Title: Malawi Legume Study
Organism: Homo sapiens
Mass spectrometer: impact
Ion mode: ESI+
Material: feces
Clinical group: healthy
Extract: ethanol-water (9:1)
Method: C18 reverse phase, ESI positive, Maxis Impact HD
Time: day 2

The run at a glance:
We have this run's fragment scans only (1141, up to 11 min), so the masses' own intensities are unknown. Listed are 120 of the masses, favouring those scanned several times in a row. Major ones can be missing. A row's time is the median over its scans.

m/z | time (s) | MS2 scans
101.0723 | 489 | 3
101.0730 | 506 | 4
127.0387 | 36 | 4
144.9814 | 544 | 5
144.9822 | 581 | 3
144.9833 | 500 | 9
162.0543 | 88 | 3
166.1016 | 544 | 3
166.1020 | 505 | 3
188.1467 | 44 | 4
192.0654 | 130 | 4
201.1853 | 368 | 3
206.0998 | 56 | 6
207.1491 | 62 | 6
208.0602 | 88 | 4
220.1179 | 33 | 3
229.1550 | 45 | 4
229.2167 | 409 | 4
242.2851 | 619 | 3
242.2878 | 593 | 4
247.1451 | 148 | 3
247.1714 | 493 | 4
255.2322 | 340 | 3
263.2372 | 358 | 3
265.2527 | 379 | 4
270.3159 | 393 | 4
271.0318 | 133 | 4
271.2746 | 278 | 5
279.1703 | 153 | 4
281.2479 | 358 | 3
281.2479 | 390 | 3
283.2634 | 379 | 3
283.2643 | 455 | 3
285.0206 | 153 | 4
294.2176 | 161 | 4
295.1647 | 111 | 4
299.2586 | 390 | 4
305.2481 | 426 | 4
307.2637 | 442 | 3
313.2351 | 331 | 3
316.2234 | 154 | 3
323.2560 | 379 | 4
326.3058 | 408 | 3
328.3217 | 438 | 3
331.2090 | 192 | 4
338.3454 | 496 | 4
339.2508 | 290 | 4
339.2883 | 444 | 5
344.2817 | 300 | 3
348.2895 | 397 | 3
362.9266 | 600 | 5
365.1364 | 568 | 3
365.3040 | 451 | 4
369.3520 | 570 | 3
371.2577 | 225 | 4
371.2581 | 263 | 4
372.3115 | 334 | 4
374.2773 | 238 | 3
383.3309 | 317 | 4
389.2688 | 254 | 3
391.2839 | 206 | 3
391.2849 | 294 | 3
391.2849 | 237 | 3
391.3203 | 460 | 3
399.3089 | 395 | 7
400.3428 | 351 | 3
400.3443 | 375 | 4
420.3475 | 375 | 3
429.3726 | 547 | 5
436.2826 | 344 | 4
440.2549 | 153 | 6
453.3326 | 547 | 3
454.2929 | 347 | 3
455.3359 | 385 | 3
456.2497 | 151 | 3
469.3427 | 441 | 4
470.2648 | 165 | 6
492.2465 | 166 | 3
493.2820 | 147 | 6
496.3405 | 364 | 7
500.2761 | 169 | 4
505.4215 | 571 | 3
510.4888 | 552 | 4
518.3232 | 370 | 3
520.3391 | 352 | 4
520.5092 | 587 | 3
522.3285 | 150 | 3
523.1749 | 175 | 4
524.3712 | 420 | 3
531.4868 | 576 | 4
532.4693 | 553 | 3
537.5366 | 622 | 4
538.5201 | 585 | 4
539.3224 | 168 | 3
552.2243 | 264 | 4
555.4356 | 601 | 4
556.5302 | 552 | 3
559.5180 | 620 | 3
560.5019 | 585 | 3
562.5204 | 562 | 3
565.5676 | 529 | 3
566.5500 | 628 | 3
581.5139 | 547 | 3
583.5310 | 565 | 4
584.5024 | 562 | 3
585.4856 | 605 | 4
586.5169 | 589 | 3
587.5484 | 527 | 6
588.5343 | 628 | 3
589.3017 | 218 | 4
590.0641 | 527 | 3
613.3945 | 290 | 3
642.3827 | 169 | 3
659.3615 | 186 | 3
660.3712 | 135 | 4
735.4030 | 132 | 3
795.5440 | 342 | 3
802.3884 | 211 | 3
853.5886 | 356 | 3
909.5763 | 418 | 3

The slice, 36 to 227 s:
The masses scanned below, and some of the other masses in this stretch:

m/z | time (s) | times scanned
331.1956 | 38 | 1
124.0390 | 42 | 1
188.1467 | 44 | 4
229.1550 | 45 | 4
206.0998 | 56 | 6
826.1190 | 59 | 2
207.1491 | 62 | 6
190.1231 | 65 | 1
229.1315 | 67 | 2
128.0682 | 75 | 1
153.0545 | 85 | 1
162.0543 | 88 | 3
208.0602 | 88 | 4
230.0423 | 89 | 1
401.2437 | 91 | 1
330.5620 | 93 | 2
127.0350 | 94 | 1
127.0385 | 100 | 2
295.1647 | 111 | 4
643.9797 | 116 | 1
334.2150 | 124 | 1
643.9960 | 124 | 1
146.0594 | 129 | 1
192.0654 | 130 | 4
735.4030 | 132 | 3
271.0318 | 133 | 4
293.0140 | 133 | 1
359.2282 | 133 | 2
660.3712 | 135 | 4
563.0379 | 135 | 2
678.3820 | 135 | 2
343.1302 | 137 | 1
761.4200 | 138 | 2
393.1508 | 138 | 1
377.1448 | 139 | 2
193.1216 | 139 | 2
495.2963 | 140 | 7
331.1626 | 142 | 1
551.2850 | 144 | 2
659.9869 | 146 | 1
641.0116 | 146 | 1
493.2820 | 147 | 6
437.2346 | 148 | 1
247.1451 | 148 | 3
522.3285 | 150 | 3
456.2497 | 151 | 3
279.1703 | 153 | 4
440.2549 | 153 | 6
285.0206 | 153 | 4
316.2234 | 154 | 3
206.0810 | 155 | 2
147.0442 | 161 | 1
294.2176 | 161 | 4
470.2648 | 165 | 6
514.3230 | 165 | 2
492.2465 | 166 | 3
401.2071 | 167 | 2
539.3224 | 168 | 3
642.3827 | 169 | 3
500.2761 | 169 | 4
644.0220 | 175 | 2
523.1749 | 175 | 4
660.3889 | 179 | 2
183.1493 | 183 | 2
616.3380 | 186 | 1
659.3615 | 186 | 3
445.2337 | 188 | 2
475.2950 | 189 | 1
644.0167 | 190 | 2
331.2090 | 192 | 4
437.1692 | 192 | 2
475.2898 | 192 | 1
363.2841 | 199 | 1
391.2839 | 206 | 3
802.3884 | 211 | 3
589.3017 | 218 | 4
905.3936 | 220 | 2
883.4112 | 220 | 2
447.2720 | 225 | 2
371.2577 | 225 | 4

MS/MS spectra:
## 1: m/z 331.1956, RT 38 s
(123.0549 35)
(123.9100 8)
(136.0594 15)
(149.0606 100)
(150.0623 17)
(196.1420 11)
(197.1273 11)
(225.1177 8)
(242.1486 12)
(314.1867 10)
C14H27N4O5+; most likely C14H26N4O5 as [M+H]+. No structure assigned. A better scan would help confirm this.
Assigned peaks: 123.0549: C6H7N2O+ | 149.0606: C9H9O2+ | 197.1273: C10H17N2O2+ | 225.1177: C6H17N4O5+ | 242.1486: C11H20N3O3+
Ranked candidates for C14H26N4O5 [M+H]+: Gln-Leu-Ala, CC(C)CC(NC(=O)C(N)CCC(N)=O)C(=O)NC(C)C(=O)O, p=0.13 | Gln-Ile-Ala, CCC(C)C(NC(=O)C(N)CCC(N)=O)C(=O)NC(C)C(=O)O, p=0.05 | other, p=0.82

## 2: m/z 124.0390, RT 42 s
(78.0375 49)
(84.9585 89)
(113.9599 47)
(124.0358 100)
Ion formula probably C6H6NO2+.

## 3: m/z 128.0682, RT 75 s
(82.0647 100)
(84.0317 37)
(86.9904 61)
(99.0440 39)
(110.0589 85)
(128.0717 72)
Ion formula probably C4H11NNaO2+.

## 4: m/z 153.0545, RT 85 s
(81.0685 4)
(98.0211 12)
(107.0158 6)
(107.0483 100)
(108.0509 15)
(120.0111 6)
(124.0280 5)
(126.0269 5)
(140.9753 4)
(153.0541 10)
C8H9O3+; most likely C8H8O3 as [M+H]+. No structure assigned. A better scan would help confirm this.
Assigned peaks: 107.0483: C7H7O+ | 153.0541: C8H9O3+ precursor
Ranked candidates for C8H8O3 [M+H]+: 4-hydroxyphenylacetic acid, O=C(O)Cc1ccc(O)cc1, p=0.06 | Phenoxyacetic acid, O=C(O)COc1ccccc1, p=0.05 | 3-Hydroxyphenylacetic acid, O=C(O)Cc1cccc(O)c1, p=0.04 | Mandelic acid, O=C(O)C(O)c1ccccc1, p=0.03 | other, p=0.82

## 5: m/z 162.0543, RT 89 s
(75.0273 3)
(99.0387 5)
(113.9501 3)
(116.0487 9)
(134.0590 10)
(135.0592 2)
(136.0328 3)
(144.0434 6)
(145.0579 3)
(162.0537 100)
C9H8NO2+; most likely C9H7NO2 as [M+H]+. No structure assigned. A better scan would help confirm this.
Assigned peaks: 116.0487: C8H6N+ | 134.0590: C8H8NO+ | 144.0434: C9H6NO+ | 162.0537: C9H8NO2+ precursor
Ranked candidates for C9H7NO2 [M+H]+: 4,6-Dihydroxyquinoline, O=c1cc[nH]c2ccc(O)cc12, p=0.07 | 2-iminochromen-7-ol, N=c1ccc2ccc(O)cc2o1, p=0.05 | 1,6-dihydroquinoline-4,7-dione, O=C1C=c2[nH]ccc(=O)c2=CC1, p=0.05 | 2,8-Quinolinediol, O=c1ccc2cccc(O)c2[nH]1, p=0.04 | Jineol, Oc1cnc2c(O)cccc2c1, p=0.04 | other, p=0.75

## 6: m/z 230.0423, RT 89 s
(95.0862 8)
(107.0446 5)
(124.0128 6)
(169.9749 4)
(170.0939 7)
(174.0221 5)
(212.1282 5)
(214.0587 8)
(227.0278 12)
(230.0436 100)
The ion is C10H9NNaO4+. Another ion of the same compound would help confirm this.

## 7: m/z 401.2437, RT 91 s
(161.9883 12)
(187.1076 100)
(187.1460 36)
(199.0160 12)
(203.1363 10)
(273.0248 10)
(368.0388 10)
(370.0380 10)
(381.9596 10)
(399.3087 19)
Ion formula probably C23H33N2O4+.
Assigned peaks: 187.1076: C8H15N2O3+

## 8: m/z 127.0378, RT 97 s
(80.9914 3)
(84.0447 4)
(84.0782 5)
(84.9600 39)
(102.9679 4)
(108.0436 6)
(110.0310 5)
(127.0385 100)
Likely inorganic or metal-containing ion. A better scan would help confirm this.

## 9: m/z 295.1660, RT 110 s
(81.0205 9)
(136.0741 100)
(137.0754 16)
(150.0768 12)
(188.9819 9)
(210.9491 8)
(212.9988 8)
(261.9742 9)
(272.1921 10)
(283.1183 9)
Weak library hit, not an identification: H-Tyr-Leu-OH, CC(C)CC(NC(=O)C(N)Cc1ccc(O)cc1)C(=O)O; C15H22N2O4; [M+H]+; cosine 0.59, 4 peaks. Formula candidates: C15H23N2O4+, score 0.49.

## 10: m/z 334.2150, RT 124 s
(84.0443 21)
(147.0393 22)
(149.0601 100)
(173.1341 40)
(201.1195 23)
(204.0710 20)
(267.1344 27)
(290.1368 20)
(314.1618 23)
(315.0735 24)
Ion formula probably C18H28N3O3+. A better scan would help confirm this. Much of the strong signal is not assigned to this ion.

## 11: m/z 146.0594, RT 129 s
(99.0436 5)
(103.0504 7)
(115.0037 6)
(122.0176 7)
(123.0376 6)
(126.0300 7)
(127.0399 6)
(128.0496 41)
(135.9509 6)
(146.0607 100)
Ion formula probably C9H8NO+. Possibly formed in the source.

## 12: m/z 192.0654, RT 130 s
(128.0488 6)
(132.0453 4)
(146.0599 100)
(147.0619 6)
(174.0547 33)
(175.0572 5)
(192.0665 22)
[M+H]+ of C10H9NO3, probably (2-oxo-2,3-dihydro-1H-indol-3-yl)acetic acid, O=C(O)CC1C(O)=Nc2ccccc21.
Assigned peaks: 128.0488: C9H6N+ | 146.0599: C9H8NO+ | 174.0547: C10H8NO2+ | 192.0665: C10H10NO3+ precursor
Ranked candidates for C10H9NO3 [M+H]+: (2-oxo-2,3-dihydro-1H-indol-3-yl)acetic acid, O=C(O)CC1C(O)=Nc2ccccc21, p=0.78 | 4-hydroxy-1,2-dihydroquinoline-2-carboxylic acid, O=C(O)C1C=C(O)c2ccccc2N1, p=0.03 | other, p=0.19

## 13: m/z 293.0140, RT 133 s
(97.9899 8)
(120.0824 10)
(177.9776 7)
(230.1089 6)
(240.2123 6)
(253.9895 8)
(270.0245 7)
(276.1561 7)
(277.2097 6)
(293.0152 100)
Ion formula probably C9H10N4NaO2S2+. A better scan would help confirm this.

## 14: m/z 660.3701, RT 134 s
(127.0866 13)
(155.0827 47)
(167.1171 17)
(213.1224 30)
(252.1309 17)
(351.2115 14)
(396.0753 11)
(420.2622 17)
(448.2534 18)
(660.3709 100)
C32H50N7O8+; most likely C32H49N7O8 as [M+H]+. No structure assigned. Likely class: Polypeptides. A better scan would help confirm this.
Assigned peaks: 127.0866: C6H11N2O+ | 155.0827: C7H11N2O2+ | 167.1171: C9H15N2O+ | 213.1224: C10H17N2O3+ | 252.1309: C7H18N5O5+ | 660.3709: C32H50N7O8+ precursor
Ranked candidates for C32H49N7O8 [M+H]+: CC(C)C(NC(=O)C1CCCN1C(=O)C1CCCN1C(=O)C1CCCN1C(=O)CN)C(=O)N1CCCC1C(=O)N1CCCC1C(=O)O (in silico), p=0.12 | other, p=0.88

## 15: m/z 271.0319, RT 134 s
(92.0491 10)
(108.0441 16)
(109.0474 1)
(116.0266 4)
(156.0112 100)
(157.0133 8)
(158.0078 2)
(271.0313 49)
[M+H]+, C9H10N4O2S2, c1cc(S(=O)(=O)Nc2nnc(C)s2)ccc1N, sulfamethizole [level 2].
Assigned peaks: 92.0491: C6H6N+ (*c1ccc(N)cc1) | 108.0441: C6H6NO+ | 116.0266: C3H6N3S+ | 156.0112: C6H6NO2S+ (*S(=O)(=O)c1ccc(N)cc1) | 271.0313: C9H11N4O2S2+ precursor

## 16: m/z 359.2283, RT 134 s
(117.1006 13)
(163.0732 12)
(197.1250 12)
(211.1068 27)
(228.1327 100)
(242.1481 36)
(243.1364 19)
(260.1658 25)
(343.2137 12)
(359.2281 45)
Ion formula probably C16H31N4O5+.
Assigned peaks: 197.1250: C5H17N4O4+ | 211.1068: C10H15N2O3+ | 228.1327: C10H18N3O3+ | 359.2281: C16H31N4O5+ precursor
Ranked candidates for C16H30N4O5 [M+H]+: Val-Gln-Ile, CCC(C)C(NC(=O)C(CCC(N)=O)NC(=O)C(N)C(C)C)C(=O)O, p=0.15 | Val-Gln-Leu, CC(C)CC(NC(=O)C(CCC(N)=O)NC(=O)C(N)C(C)C)C(=O)O, p=0.11 | Leu-Asn-Ile, CCC(C)C(NC(=O)C(CC(N)=O)NC(=O)C(N)CC(C)C)C(=O)O, p=0.05 | Ile-Gln-Val, CCC(C)C(N)C(=O)NC(CCC(N)=O)C(=O)NC(C(=O)O)C(C)C, p=0.04 | other, p=0.65

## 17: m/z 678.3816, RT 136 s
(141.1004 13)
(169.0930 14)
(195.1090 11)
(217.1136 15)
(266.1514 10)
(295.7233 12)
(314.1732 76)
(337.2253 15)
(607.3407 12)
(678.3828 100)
C32H52N7O9+; most likely C32H51N7O9 as [M+H]+. No structure assigned. Likely class: Polypeptides. A better scan would help confirm this.
Assigned peaks: 195.1090: C5H15N4O4+ | 607.3407: C29H47N6O8+ | 678.3828: C32H52N7O9+ precursor
Ranked candidates for C32H51N7O9 [M+H]+: CC(N)C(=O)N1CCCC1C(=O)N1CCCC1C(=O)NC(C(=O)N1CCCC1C(=O)N1CCCC1C(=O)NC(C(=O)O)C(C)O)C(C)C (in silico), p=0.16 | other, p=0.84

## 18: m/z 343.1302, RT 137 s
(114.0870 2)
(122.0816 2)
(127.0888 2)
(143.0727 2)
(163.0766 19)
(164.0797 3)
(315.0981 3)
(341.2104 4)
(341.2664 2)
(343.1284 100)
Ion formula probably C18H19N2O5+. A better scan would help confirm this.
Assigned peaks: 122.0816: C4H12NO3+ | 163.0766: C10H11O2+ | 315.0981: C16H15N2O5+ | 343.1284: C18H19N2O5+ precursor

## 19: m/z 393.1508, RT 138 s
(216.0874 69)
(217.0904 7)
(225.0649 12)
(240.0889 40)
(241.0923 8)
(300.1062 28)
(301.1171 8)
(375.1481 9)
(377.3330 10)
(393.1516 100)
Ion formula probably C16H21N6O6+. A better scan would help confirm this.
Assigned peaks: 225.0649: C13H9N2O2+ | 240.0889: C12H10N5O+ | 393.1516: C16H21N6O6+ precursor
Ranked candidates for C16H20N6O6 [M+H]+: COC(=O)NC(C(=O)OC)C(O)Cc1c(C)nc2n(C)c3nc[nH]c3c(=O)n12, p=0.31 | other, p=0.69

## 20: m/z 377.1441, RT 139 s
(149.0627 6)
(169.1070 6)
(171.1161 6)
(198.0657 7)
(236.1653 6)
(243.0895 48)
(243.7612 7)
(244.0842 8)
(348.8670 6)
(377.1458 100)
Tentatively Riboflavin, Cc1cc2nc3c(=O)[nH]c(=O)nc-3n(CC(O)C(O)C(O)CO)c2cc1C (C17H20N4O6, [M+H]+). Likely class: Pteridines and derivatives.
Assigned peaks: 171.1161: C13H15+ | 198.0657: C11H8N3O+ | 377.1458: C17H21N4O6+ precursor
Ranked candidates for C17H20N4O6 [M+H]+: Riboflavin, Cc1cc2nc3c(=O)[nH]c(=O)nc-3n(CC(O)C(O)C(O)CO)c2cc1C, p=0.56 | other, p=0.44

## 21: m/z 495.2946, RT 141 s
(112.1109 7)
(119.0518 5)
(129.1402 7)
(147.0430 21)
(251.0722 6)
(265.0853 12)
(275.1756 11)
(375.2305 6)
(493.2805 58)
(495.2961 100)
Ion formula probably C28H39N4O4+. A better scan would help confirm this.

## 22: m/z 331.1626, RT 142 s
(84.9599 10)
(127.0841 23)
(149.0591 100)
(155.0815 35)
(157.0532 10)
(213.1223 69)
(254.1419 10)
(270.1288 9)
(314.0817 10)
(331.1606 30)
Ion formula probably C16H24N2NaO4+.
Assigned peaks: 127.0841: C4H12N2NaO+ | 149.0591: C9H9O2+ | 155.0815: C7H11N2O2+ | 331.1606: C16H24N2NaO4+ precursor

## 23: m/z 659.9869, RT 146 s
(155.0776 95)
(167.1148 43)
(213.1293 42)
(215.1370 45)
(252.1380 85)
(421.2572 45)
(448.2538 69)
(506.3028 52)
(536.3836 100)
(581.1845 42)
Unassigned.

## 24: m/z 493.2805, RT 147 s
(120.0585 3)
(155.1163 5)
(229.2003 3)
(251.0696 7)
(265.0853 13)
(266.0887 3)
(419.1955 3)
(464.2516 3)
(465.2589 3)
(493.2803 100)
C28H37N4O4+; most likely C28H36N4O4 as [M+H]+. No structure assigned.
Assigned peaks: 251.0696: C16H11O3+ | 265.0853: C17H13O3+ | 419.1955: C25H27N2O4+ | 464.2516: C27H34N3O4+
Ranked candidates for C28H36N4O4 [M+H]+: O=C1C2c3cc(ccc3OC2c2ccc(O)cc2)C2CC(O)=NCCCN1CCCCNCCCN2, p=0.27 | O=C1CC2NCCCNCCCCN(CCCN1)C(=O)C=Cc1ccc(O)c(c1)Oc1ccc2cc1, p=0.15 | O=C1CC2NCCCNCCCCN(CCCN1)C(=O)C1c3c(cccc32)OC1c1ccc(O)cc1, p=0.14 | other, p=0.44

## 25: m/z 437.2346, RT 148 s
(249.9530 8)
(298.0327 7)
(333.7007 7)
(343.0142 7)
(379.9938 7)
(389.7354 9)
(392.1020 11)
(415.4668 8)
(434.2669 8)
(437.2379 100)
Ion formula probably C18H38NaO10+. Another ion of the same compound would help confirm this.

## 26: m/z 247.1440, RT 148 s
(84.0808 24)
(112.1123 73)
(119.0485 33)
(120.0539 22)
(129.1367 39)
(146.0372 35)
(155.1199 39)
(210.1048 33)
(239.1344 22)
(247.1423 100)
Ion formula probably C14H19N2O2+. A better scan would help confirm this.

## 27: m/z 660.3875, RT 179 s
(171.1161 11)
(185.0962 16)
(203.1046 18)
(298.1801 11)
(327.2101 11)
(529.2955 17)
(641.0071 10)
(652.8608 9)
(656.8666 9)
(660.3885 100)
Ion C40H47FN7O+; neutral C40H46FN7O, RDBE 21; structure open.
Assigned peaks: 171.1161: C13H15+ | 185.0962: C13H13O+ | 529.2955: C35H37N4O+ | 660.3885: C40H47FN7O+ precursor

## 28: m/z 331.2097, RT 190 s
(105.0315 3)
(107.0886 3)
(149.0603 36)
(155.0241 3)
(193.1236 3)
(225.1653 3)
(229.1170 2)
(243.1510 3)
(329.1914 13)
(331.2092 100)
No annotation.

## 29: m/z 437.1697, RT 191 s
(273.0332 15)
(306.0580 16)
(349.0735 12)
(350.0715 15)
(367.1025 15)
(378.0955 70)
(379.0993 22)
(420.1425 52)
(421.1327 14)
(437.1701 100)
Ion formula probably C24H25N2O6+. A better scan would help confirm this.
Assigned peaks: 349.0735: C20H13O6+ | 378.0955: C21H16NO6+ | 420.1425: C24H22NO6+ | 437.1701: C24H25N2O6+ precursor

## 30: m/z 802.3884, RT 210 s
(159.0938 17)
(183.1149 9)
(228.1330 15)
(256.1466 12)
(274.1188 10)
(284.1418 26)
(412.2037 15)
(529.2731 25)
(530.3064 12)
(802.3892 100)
C40H52N9O9+; most likely C40H51N9O9 as [M+H]+. No structure assigned. A better scan would help confirm this.
Assigned peaks: 274.1188: C14H16N3O3+ | 802.3892: C40H52N9O9+ precursor
Ranked candidates for C40H51N9O9 [M+H]+: CC(C)C(NC(=O)C(CCC(N)=O)NC(=O)C(Cc1c[nH]c2ccccc12)NC(=O)C1CCCN1C(=O)C(Cc1c[nH]c2ccccc12)NC(=O)C(N)CO)C(=O)O (in silico), p=0.14 | other, p=0.86

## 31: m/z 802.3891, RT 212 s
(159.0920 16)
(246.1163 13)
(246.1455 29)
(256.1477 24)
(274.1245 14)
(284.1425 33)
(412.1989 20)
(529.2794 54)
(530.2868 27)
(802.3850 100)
C40H52N9O9+; most likely C40H51N9O9 as [M+H]+. No structure assigned. Likely class: Carboxylic acids and derivatives. A better scan would help confirm this.
Assigned peaks: 159.0920: C10H11N2+ | 802.3850: C40H52N9O9+ precursor
Ranked candidates for C40H51N9O9 [M+H]+: CC(C)C(NC(=O)C(CCC(N)=O)NC(=O)C(Cc1c[nH]c2ccccc12)NC(=O)C1CCCN1C(=O)C(Cc1c[nH]c2ccccc12)NC(=O)C(N)CO)C(=O)O (in silico), p=0.14 | other, p=0.86

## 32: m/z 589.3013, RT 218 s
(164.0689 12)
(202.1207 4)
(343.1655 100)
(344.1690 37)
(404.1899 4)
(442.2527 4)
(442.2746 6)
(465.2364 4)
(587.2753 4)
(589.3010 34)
C33H41N4O6+; most likely C33H40N4O6 as [M+H]+. No structure assigned. Likely class: Tetrapyrroles and derivatives.
Assigned peaks: 343.1655: C19H23N2O4+ | 442.2527: C28H32N3O2+ | 442.2746: C30H36NO2+ | 465.2364: C27H33N2O5+ | 589.3010: C33H41N4O6+ precursor
Ranked candidates for C33H40N4O6 [M+H]+: C=CC1=C(C)C(CC2=NC(=Cc3[nH]c(CC4NC(=O)C(C)=C4CC)c(C)c3CCC(=O)O)C(CCC(=O)O)=C2C)NC1=O, p=0.39 | C=CC1=C(C)C(=O)NC1CC1=NC(=Cc2[nH]c(CC3NC(=O)C(CC)=C3C)c(C)c2CCC(=O)O)C(CCC(=O)O)=C1C, p=0.16 | C=CC1=C(C)C(=O)NC1Cc1[nH]c(C=C2N=C(CC3NC(=O)C(CC)=C3C)C(C)=C2CCC(=O)O)c(CCC(=O)O)c1C (in silico), p=0.03 | other, p=0.42

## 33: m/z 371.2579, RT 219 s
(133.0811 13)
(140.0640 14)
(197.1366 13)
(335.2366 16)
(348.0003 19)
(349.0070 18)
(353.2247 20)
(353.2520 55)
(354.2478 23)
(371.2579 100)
Ion formula probably C24H35O3+.

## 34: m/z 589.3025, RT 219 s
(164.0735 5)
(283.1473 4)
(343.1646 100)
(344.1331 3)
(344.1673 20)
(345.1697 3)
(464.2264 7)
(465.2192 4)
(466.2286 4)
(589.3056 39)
Tentatively C=CC1=C(C)C(CC2=NC(=Cc3[nH]c(CC4NC(=O)C(C)=C4CC)c(C)c3CCC(=O)O)C(CCC(=O)O)=C2C)NC1=O (C33H40N4O6, [M+H]+). A better scan would help confirm this.
Assigned peaks: 343.1646: C19H23N2O4+ | 589.3056: C33H41N4O6+ precursor
Ranked candidates for C33H40N4O6 [M+H]+: C=CC1=C(C)C(CC2=NC(=Cc3[nH]c(CC4NC(=O)C(C)=C4CC)c(C)c3CCC(=O)O)C(CCC(=O)O)=C2C)NC1=O, p=0.52 | other, p=0.48

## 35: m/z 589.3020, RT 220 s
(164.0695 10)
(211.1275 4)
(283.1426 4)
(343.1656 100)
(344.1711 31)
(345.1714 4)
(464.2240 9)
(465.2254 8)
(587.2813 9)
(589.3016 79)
Ion formula probably C33H41N4O6+.
Assigned peaks: 283.1426: C17H19N2O2+ | 343.1656: C19H23N2O4+ | 464.2240: C31H30NO3+ | 465.2254: C28H33O6+ | 589.3016: C33H41N4O6+ precursor
Ranked candidates for C33H40N4O6 [M+H]+: C=CC1=C(C)C(CC2=NC(=Cc3[nH]c(CC4NC(=O)C(C)=C4CC)c(C)c3CCC(=O)O)C(CCC(=O)O)=C2C)NC1=O, p=0.50 | other, p=0.50

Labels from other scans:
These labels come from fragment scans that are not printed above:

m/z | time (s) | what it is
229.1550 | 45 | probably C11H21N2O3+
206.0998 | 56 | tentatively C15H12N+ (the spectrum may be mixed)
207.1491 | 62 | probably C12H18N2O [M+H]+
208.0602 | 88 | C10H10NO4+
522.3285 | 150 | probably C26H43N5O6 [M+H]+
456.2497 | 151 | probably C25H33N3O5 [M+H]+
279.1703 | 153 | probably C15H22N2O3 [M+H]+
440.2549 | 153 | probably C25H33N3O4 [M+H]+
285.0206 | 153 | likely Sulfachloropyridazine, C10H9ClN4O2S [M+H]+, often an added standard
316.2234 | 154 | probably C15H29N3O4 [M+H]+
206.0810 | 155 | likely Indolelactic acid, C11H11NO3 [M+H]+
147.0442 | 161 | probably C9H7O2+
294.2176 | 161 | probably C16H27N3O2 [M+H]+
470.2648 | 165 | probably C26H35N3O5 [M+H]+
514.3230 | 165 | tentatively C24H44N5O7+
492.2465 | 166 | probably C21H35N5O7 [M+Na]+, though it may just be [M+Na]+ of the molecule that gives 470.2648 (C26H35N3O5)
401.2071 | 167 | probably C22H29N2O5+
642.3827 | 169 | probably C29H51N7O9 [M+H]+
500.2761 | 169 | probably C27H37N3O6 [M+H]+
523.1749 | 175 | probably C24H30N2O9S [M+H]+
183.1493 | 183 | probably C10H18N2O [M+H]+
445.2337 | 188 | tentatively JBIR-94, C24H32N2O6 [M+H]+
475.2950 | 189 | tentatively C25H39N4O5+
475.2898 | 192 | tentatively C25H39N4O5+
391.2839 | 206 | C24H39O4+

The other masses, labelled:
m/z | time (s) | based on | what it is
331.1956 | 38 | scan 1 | probably C14H26N4O5 [M+H]+
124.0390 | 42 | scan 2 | tentatively C6H6NO2+
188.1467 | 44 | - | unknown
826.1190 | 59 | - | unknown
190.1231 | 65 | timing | probably [M+H-NH3]+ of the molecule that gives 207.1491 (C12H18N2O)
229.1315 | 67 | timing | probably [M+Na]+ of the molecule that gives 207.1491 (C12H18N2O)
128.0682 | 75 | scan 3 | tentatively C4H11NNaO2+
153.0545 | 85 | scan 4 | probably C8H8O3 [M+H]+
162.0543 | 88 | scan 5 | probably C9H7NO2 [M+H]+
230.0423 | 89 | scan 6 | probably C10H9NNaO4+
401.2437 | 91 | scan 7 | tentatively C23H33N2O4+
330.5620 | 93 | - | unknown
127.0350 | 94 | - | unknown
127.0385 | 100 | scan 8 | probably an inorganic or metal-containing ion
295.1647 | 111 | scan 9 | unknown
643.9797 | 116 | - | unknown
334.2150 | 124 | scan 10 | tentatively C18H28N3O3+ (the spectrum may be mixed)
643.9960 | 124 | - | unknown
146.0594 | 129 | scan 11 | tentatively C9H8NO+
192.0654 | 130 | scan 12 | likely (2-oxo-2,3-dihydro-1H-indol-3-yl)acetic acid, C10H9NO3 [M+H]+
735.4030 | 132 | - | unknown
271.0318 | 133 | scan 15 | putatively sulfamethizole, C9H10N4O2S2 [M+H]+, often an added standard
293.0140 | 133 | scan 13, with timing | probably [M+Na]+ of the molecule that gives 271.0318 (putatively sulfamethizole), often an added standard
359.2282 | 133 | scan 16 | tentatively C16H31N4O5+
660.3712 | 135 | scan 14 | probably C32H49N7O8 [M+H]+
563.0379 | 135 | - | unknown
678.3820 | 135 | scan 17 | probably C32H51N7O9 [M+H]+
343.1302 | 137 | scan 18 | tentatively C18H19N2O5+
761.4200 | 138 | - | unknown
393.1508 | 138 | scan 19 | tentatively C16H21N6O6+
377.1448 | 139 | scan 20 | tentatively Riboflavin, C17H20N4O6 [M+H]+
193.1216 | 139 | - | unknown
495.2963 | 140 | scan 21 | tentatively C28H39N4O4+
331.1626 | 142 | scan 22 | tentatively C16H24N2NaO4+
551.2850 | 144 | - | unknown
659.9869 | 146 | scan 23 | unknown
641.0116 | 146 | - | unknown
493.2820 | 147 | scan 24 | probably C28H36N4O4 [M+H]+
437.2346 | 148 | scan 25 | tentatively C18H38NaO10+
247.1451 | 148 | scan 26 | tentatively C14H19N2O2+
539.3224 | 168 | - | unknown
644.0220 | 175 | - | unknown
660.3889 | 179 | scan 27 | C40H47FN7O+
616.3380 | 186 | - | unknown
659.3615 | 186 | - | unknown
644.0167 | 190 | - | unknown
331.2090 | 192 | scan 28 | unknown
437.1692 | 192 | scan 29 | tentatively C24H25N2O6+
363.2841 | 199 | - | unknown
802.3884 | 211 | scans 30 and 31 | probably C40H51N9O9 [M+H]+
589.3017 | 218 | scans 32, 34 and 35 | tentatively C=CC1=C(C)C(CC2=NC(=Cc3[nH]c(CC4NC(=O)C(C)=C4CC)c(C)c3CCC(=O)O)C(CCC(=O)O)=C2C)NC1=O, C33H40N4O6 [M+H]+
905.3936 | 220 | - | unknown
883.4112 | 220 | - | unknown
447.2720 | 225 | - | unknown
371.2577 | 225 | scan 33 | tentatively C24H35O3+

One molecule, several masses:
- At 62 s, 3 masses probably come from one molecule, C12H18N2O: 207.1491 [M+H]+, 229.1315 [M+Na]+ and 190.1231 [M+H-NH3]+.
- At 133 s, 2 masses probably come from one molecule, putatively sulfamethizole (C9H10N4O2S2), often an added standard: 271.0318 [M+H]+ and 293.0140 [M+Na]+.